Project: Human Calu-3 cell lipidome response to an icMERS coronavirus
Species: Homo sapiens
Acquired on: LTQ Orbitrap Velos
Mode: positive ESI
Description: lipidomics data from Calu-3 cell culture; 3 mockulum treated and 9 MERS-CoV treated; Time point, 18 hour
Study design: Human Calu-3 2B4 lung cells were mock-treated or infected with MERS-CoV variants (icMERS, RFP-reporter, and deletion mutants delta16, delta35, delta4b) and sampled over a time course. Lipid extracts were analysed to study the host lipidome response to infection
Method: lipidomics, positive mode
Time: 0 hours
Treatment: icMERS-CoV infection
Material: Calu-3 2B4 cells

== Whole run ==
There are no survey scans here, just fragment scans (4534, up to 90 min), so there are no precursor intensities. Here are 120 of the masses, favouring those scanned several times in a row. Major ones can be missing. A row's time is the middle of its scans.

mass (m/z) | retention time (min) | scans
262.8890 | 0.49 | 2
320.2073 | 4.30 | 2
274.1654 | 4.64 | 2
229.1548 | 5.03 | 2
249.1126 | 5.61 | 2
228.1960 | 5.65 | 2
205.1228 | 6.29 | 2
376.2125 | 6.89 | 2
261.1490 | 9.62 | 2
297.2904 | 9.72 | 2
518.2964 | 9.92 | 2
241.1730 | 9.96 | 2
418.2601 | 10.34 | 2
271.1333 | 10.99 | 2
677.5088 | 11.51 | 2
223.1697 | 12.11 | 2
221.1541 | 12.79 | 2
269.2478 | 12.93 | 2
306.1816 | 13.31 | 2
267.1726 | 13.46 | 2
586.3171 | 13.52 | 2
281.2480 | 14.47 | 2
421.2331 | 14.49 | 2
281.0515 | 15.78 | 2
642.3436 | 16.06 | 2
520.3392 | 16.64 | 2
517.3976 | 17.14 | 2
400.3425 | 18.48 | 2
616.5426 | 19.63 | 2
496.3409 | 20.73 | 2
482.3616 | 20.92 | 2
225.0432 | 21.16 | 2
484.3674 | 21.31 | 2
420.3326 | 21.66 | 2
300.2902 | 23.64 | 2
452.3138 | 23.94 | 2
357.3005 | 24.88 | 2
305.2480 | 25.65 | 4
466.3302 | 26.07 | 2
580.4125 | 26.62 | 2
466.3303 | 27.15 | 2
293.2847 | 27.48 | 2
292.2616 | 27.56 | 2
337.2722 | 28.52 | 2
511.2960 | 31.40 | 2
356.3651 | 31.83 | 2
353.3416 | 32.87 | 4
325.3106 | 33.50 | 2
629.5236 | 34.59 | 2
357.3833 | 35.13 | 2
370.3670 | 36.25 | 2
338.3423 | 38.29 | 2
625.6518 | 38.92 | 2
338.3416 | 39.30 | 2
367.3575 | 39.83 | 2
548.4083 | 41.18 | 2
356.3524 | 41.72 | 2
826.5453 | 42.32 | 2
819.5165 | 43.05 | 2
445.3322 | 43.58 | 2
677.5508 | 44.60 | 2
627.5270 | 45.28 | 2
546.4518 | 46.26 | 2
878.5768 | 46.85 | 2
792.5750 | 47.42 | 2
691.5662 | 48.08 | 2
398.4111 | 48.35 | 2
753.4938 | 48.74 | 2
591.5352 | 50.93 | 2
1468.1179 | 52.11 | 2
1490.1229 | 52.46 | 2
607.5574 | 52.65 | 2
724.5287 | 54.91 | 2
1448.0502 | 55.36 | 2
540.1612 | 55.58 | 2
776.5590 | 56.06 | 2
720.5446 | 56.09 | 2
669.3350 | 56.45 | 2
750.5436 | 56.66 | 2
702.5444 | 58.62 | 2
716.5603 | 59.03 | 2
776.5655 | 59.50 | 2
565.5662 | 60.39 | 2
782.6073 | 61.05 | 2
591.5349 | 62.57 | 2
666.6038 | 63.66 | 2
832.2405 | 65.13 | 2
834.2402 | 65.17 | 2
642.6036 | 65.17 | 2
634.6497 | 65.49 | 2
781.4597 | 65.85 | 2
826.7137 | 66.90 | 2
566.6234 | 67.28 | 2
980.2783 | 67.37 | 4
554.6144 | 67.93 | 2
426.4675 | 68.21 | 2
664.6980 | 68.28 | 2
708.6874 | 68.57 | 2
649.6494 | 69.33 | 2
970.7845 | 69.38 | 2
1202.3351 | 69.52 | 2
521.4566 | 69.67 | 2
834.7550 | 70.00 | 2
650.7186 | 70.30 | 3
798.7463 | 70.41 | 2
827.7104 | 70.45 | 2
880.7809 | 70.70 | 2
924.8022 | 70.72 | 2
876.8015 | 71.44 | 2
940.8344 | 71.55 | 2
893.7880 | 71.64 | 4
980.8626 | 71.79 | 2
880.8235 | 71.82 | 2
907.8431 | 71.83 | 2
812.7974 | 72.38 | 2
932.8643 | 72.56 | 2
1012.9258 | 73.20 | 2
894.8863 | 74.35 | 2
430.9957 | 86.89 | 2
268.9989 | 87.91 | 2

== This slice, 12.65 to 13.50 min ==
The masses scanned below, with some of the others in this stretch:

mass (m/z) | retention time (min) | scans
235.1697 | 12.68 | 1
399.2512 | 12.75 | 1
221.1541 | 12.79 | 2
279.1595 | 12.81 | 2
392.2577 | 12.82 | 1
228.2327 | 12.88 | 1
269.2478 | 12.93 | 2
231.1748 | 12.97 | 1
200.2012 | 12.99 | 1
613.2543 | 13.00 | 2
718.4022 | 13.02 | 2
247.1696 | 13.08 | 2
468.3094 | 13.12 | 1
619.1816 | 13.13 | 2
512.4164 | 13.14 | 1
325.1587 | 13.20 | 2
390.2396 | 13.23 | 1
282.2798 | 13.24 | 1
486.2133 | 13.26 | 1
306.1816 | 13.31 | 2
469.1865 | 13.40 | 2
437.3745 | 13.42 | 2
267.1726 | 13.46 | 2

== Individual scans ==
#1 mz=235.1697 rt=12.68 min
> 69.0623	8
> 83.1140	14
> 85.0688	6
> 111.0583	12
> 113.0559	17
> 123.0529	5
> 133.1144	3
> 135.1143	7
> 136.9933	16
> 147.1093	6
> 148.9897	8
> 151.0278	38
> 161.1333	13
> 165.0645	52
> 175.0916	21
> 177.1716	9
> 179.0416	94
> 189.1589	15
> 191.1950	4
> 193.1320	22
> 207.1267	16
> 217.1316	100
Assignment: Ion formula C15H23O2+; adduct and structure open. A better scan would help confirm this. Some main peaks are unassigned, so the spectrum may be mixed.

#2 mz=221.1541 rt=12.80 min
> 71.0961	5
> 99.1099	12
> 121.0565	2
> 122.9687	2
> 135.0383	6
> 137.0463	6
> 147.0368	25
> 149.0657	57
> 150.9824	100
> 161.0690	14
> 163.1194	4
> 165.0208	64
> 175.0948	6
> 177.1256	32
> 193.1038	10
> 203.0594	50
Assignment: Ion formula C14H21O2+; adduct and structure open. A better scan would help confirm this. Some main peaks are unassigned, so the spectrum may be mixed.

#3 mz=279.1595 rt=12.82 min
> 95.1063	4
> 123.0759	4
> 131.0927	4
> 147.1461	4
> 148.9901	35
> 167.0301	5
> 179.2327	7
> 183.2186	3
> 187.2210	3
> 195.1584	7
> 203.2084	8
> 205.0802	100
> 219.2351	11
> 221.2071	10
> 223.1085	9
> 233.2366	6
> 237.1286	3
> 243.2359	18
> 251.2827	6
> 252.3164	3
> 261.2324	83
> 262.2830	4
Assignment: Ion formula C16H23O4+; adduct and structure open. A better scan would help confirm this. Some main peaks are unassigned, so the spectrum may be mixed.

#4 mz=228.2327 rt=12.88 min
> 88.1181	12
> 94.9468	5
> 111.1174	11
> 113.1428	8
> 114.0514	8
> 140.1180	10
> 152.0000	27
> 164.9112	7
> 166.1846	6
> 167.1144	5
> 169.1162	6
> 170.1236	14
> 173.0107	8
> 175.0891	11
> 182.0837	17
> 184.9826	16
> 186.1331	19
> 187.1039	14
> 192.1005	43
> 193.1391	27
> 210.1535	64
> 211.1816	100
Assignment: By mass alone: 111.1174 C8H15+. No confident formula. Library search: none.

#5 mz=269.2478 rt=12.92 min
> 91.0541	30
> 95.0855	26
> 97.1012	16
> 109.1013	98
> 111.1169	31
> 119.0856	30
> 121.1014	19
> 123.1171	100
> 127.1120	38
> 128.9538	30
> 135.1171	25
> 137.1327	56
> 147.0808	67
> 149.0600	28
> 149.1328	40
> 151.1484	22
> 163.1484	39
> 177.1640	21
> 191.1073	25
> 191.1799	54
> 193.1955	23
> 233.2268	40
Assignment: Ion C17H33O2+, likely [M+H]+ of C17H32O2; structure open.
Assigned peaks: 91.0541 C7H7+; 95.0855 C7H11+; 97.1012 C7H13+; 109.1013 C8H13+; 111.1169 C8H15+; 119.0856 C9H11+; 121.1014 C9H13+; 123.1171 C9H15+; 127.1120 C8H15O+; 135.1171 C10H15+; 137.1327 C10H17+; 151.1484 C11H19+; 191.1799 C14H23+; 193.1955 C14H25+ (C3H8O2 lost); 233.2268 C17H29+ (2 H2O lost)

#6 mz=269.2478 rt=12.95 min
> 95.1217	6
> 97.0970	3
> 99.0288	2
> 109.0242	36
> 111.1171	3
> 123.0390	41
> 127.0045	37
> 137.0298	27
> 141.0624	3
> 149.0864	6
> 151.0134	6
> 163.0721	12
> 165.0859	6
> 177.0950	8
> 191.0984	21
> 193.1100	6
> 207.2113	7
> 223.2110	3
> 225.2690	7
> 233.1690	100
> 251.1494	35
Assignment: Ion formula C17H33O2+; adduct and structure open. A better scan would help confirm this. Some main peaks are unassigned, so the spectrum may be mixed.

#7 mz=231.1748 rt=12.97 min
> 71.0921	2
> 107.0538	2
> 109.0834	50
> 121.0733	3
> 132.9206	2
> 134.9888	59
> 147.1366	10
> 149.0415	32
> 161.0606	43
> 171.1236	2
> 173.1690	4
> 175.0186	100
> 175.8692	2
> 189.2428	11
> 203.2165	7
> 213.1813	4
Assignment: Ion formula C16H23O+; adduct and structure open. A better scan would help confirm this. Some main peaks are unassigned, so the spectrum may be mixed.

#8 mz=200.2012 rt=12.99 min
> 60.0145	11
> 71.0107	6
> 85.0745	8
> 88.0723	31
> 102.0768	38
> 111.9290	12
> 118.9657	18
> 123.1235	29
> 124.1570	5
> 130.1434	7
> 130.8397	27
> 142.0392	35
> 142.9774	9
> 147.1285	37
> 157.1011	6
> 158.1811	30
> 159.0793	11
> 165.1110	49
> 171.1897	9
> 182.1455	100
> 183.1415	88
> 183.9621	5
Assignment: Best ion formula, uncertain: C12H26NO+. Some main peaks are unassigned, so the spectrum may be mixed.

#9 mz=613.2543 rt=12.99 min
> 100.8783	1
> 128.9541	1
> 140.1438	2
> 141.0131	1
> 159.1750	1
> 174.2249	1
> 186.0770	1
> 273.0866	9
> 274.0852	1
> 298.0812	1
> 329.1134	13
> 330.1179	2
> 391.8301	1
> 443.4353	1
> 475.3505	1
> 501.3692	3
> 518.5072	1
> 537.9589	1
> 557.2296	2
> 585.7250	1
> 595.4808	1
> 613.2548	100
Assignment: By mass alone: 140.1438 C9H18N+. Tentative formulas, best first: C35H37N2O8+ 0.10. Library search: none.

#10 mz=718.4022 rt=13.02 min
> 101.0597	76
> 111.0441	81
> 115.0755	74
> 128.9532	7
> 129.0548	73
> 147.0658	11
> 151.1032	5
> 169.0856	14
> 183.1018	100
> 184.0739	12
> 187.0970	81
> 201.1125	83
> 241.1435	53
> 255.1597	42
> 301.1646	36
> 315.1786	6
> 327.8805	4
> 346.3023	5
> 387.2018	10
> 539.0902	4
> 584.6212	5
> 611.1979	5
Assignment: Best ion formula, uncertain: C35H60NO14+.
Assigned peaks: 101.0597 C5H9O2+; 111.0441 C6H7O2+; 115.0755 C6H11O2+; 129.0548 C6H9O3+; 147.0658 C6H11O4+; 169.0856 C9H13O3+; 183.1018 C10H15O3+; 187.0970 C9H15O4+; 201.1125 C10H17O4+; 241.1435 C13H21O4+; 255.1597 C14H23O4+; 301.1646 C15H25O6+; 387.2018 C19H31O8+
Chance of each structure for C35H56O14 [M+NH4]+: O=C1CCCCOC(=O)CCCCC(=O)OCCCCOC(=O)CCCCC(=O)OCCCCOC(=O)CCCCC(=O)OCCCCO1 (in silico) (0.09); CCC1CC(=O)OC(CC)CC(=O)OC(CC)CC(=O)OC(CC)CC(=O)OC(CC)CC(=O)OC(CC)CC(=O)OC(CC)CC(=O)O1 (0.05); not listed (0.86)

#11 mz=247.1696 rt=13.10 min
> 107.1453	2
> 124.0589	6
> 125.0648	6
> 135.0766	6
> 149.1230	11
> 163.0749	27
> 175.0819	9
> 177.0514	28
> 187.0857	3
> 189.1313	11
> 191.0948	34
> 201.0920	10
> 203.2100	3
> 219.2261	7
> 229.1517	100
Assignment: Ion formula C16H23O2+; adduct and structure open. A better scan would help confirm this. Some main peaks are unassigned, so the spectrum may be mixed.

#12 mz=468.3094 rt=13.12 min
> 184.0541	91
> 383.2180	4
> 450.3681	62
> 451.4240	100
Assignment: Best ion formula, uncertain: C22H47NO7P+. A better scan would help confirm this. Some main peaks are unassigned, so the spectrum may be mixed.

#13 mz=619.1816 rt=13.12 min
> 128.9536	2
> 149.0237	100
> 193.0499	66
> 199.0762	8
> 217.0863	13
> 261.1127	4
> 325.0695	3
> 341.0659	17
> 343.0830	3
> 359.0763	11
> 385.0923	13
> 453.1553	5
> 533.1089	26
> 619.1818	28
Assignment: Tentative formulas, best first: C33H31O12+ 0.67. If right, neutral C33H30O12, [M+H]+. If C33H31O12+: peaks explained: 533.1089 C28H21O11+, 453.1553 C25H25O8+, 385.0923 C20H17O8+, 359.0763 C18H15O8+, 341.0659 C18H13O7+, 261.1127 C15H17O4+, 217.0863 C13H13O3+, 199.0762 C13H11O2+, 193.0499 C10H9O4+, 149.0237 C8H5O3+. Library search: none.

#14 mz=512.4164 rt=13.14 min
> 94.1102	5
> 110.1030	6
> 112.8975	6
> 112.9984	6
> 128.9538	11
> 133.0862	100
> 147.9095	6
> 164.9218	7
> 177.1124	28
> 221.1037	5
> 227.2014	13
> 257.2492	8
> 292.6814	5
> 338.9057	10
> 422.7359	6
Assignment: Tentatively Dodecylheptaglycol, CCCCCCCCCCCCOCCOCCOCCOCCOCCOCCOCCO or a related isomer (C26H54O8, [M+NH4]+).
Assigned peaks: 133.0862 C6H13O3+; 177.1124 C8H17O4+; 227.2014 C14H27O2+
Chance of each structure for C26H54O8 [M+NH4]+: Dodecylheptaglycol, CCCCCCCCCCCCOCCOCCOCCOCCOCCOCCOCCO (0.39); CCCCCCOCCOCCOCCOCCOCCOCCOCCOCCCCCC (0.04); not listed (0.57)

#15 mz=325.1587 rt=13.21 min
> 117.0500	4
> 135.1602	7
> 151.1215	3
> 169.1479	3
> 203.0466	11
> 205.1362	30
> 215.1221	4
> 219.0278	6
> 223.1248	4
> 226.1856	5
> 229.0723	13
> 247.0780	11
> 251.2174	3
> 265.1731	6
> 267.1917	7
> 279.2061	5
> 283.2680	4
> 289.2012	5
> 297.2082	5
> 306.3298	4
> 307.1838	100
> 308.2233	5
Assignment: Ion formula C24H21O+; adduct and structure open. A better scan would help confirm this. Some main peaks are unassigned, so the spectrum may be mixed.

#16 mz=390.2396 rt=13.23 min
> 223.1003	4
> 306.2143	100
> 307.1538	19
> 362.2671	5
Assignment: Best ion formula, uncertain: C21H32N3O4+. A better scan would help confirm this. Some main peaks are unassigned, so the spectrum may be mixed.

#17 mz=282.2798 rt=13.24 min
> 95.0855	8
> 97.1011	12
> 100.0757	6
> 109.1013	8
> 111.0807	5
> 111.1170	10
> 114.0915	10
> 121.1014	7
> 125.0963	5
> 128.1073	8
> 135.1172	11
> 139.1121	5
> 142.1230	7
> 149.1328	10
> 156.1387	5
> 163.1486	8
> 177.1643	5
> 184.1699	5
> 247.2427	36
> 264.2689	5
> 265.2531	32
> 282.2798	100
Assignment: Tentatively the lipid FA 18:1 amide (C18H35NO, [M+H]+).
Assigned peaks: 95.0855 C7H11+; 97.1011 C7H13+; 100.0757 C5H10NO+; 109.1013 C8H13+; 111.0807 C7H11O+; 111.1170 C8H15+; 114.0915 C6H12NO+; 121.1014 C9H13+; 125.0963 C8H13O+; 128.1073 C7H14NO+; 135.1172 C10H15+; 139.1121 C9H15O+; 142.1230 C8H16NO+; 149.1328 C11H17+; 156.1387 C9H18NO+; 184.1699 C11H22NO+ (C7H14 lost); 247.2427 C18H31+ (H2O + NH3 lost); 264.2689 C18H34N+ (H2O lost); 265.2531 C18H33O+ (NH3 lost); 282.2798 C18H36NO+ precursor

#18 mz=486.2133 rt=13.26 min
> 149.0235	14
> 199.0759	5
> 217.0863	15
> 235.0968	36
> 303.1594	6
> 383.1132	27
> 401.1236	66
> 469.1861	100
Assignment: Ion C26H32NO8+, likely [M+NH4]+ of C26H28O8; structure open.
Assigned peaks: 149.0235 C8H5O3+; 199.0759 C13H11O2+; 217.0863 C13H13O3+; 235.0968 C13H15O4+; 303.1594 C18H23O4+; 383.1132 C21H19O7+; 401.1236 C21H21O8+ (C5H11N lost); 469.1861 C26H29O8+ (NH3 lost)
Chance of each structure for C26H28O8 [M+NH4]+: CC1(C)COC(=O)c2cccc(c2)C(=O)OCC(C)(C)COC(=O)c2cccc(c2)C(=O)OC1 (0.17); CC1(C)COC(=O)c2ccc(cc2)C(=O)OCC(C)(C)COC(=O)c2ccc(cc2)C(=O)OC1 (0.16); O=C1OCCCCCOC(=O)c2ccc(cc2)C(=O)OCCCCCOC(=O)c2ccc1cc2 (0.15); CC1(C)COC(=O)c2ccccc2C(=O)OCC(C)(C)COC(=O)c2ccccc2C(=O)OC1 (0.04); not listed (0.48)

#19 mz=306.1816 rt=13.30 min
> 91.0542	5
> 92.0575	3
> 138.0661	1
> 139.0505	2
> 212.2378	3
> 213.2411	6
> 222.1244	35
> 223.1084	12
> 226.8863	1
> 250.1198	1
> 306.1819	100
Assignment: Best ion formula, uncertain: C16H24N3O3+. A better scan would help confirm this.
Assigned peaks: 91.0542 C7H7+; 139.0505 C6H7N2O2+; 222.1244 C11H16N3O2+ (C5H8O lost); 223.1084 C11H15N2O3+ (C5H9N lost); 306.1819 C16H24N3O3+ precursor

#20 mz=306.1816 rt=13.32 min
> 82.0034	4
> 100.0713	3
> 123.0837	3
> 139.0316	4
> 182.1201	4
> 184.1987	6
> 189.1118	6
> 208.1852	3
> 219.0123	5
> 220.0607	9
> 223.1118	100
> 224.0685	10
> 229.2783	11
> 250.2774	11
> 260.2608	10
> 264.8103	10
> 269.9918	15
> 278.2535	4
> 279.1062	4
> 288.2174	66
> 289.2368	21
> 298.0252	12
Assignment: Best ion formula, uncertain: C16H24N3O3+.

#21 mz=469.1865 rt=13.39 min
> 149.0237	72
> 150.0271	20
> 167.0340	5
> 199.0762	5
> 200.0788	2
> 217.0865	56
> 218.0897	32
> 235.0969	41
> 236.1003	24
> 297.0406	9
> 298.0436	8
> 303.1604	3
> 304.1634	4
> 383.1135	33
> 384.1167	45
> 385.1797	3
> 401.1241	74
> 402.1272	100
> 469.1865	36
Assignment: Best ion formula, uncertain: C26H29O8+. A better scan would help confirm this.
Assigned peaks: 149.0237 C8H5O3+; 167.0340 C8H7O4+; 199.0762 C13H11O2+; 217.0865 C13H13O3+; 235.0969 C13H15O4+; 297.0406 C16H9O6+; 383.1135 C21H19O7+ (C5H10O lost); 401.1241 C21H21O8+ (C5H8 lost); 469.1865 C26H29O8+ precursor

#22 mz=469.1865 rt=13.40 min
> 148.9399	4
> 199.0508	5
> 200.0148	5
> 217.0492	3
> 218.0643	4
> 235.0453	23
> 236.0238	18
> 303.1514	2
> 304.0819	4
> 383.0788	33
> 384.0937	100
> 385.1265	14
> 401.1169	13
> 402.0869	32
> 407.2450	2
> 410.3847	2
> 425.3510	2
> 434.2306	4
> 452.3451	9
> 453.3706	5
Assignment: Best ion formula, uncertain: C26H29O8+. A better scan would help confirm this. Some main peaks are unassigned, so the spectrum may be mixed.

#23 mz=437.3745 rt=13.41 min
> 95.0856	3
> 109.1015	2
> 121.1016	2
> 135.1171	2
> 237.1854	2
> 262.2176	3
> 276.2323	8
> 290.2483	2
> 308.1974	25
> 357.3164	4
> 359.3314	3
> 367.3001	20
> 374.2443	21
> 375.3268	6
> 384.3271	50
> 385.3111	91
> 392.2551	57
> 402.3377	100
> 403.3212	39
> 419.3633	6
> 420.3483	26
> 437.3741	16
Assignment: Losses from the precursor: NH3 to 420.3483, H2O + NH3 to 402.3377. No confident formula. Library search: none.

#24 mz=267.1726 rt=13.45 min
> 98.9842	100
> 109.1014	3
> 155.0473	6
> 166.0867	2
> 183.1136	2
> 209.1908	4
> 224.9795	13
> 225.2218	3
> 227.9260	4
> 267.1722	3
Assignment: [M+H]+ of C12H27O4P, probably Tributyl phosphate, CCCCOP(=O)(OCCCC)OCCCC. Likely class: Organic phosphoric acids and derivatives.
Assigned peaks: 98.9842 H4O4P+; 155.0473 C4H12O4P+; 267.1722 C12H28O4P+ precursor
Chance of each structure for C12H27O4P [M+H]+: Tributyl phosphate, CCCCOP(=O)(OCCCC)OCCCC (0.87); not listed (0.13)

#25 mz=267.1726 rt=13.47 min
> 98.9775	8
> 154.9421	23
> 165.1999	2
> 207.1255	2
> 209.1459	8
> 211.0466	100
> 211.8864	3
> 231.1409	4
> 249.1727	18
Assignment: Ion formula C12H28O4P+; adduct and structure open. A better scan would help confirm this. Some main peaks are unassigned, so the spectrum may be mixed.

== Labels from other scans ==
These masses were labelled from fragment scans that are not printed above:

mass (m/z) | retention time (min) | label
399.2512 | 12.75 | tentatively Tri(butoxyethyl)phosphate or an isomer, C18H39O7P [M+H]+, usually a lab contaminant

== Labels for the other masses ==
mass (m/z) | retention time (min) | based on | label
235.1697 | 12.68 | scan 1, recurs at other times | probably C15H23O2+ (the spectrum may be mixed) (perhaps background, or a peak's tail)
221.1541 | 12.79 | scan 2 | probably C14H21O2+ (the spectrum may be mixed)
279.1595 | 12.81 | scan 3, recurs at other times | probably C16H23O4+ (the spectrum may be mixed) (perhaps background, or a peak's tail)
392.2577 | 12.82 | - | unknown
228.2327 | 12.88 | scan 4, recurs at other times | unknown (perhaps background, or a peak's tail)
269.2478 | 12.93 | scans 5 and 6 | probably C17H32O2 [M+H]+
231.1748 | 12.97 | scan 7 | probably C16H23O+ (the spectrum may be mixed)
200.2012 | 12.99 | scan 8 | tentatively C12H26NO+ (the spectrum may be mixed)
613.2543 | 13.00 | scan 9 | unknown
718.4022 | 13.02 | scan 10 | tentatively C35H60NO14+
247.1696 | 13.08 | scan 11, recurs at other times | probably C16H23O2+ (the spectrum may be mixed) (perhaps background, or a peak's tail)
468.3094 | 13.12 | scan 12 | tentatively C22H47NO7P+ (the spectrum may be mixed)
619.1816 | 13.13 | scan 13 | unknown
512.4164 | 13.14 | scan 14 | tentatively Dodecylheptaglycol or an isomer, C26H54O8 [M+NH4]+, usually a lab contaminant
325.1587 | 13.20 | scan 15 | probably C24H21O+ (the spectrum may be mixed)
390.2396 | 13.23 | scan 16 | tentatively C21H32N3O4+ (the spectrum may be mixed)
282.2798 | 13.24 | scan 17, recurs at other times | tentatively FA 18:1 amide, C18H35NO [M+H]+, usually a lab contaminant (perhaps background, or a peak's tail)
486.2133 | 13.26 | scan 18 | probably C26H28O8 [M+NH4]+
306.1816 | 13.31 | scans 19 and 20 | tentatively C16H24N3O3+
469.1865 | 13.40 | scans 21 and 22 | tentatively C26H29O8+
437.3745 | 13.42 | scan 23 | unknown
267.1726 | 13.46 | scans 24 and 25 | likely Tributyl phosphate, C12H27O4P [M+H]+, usually a lab contaminant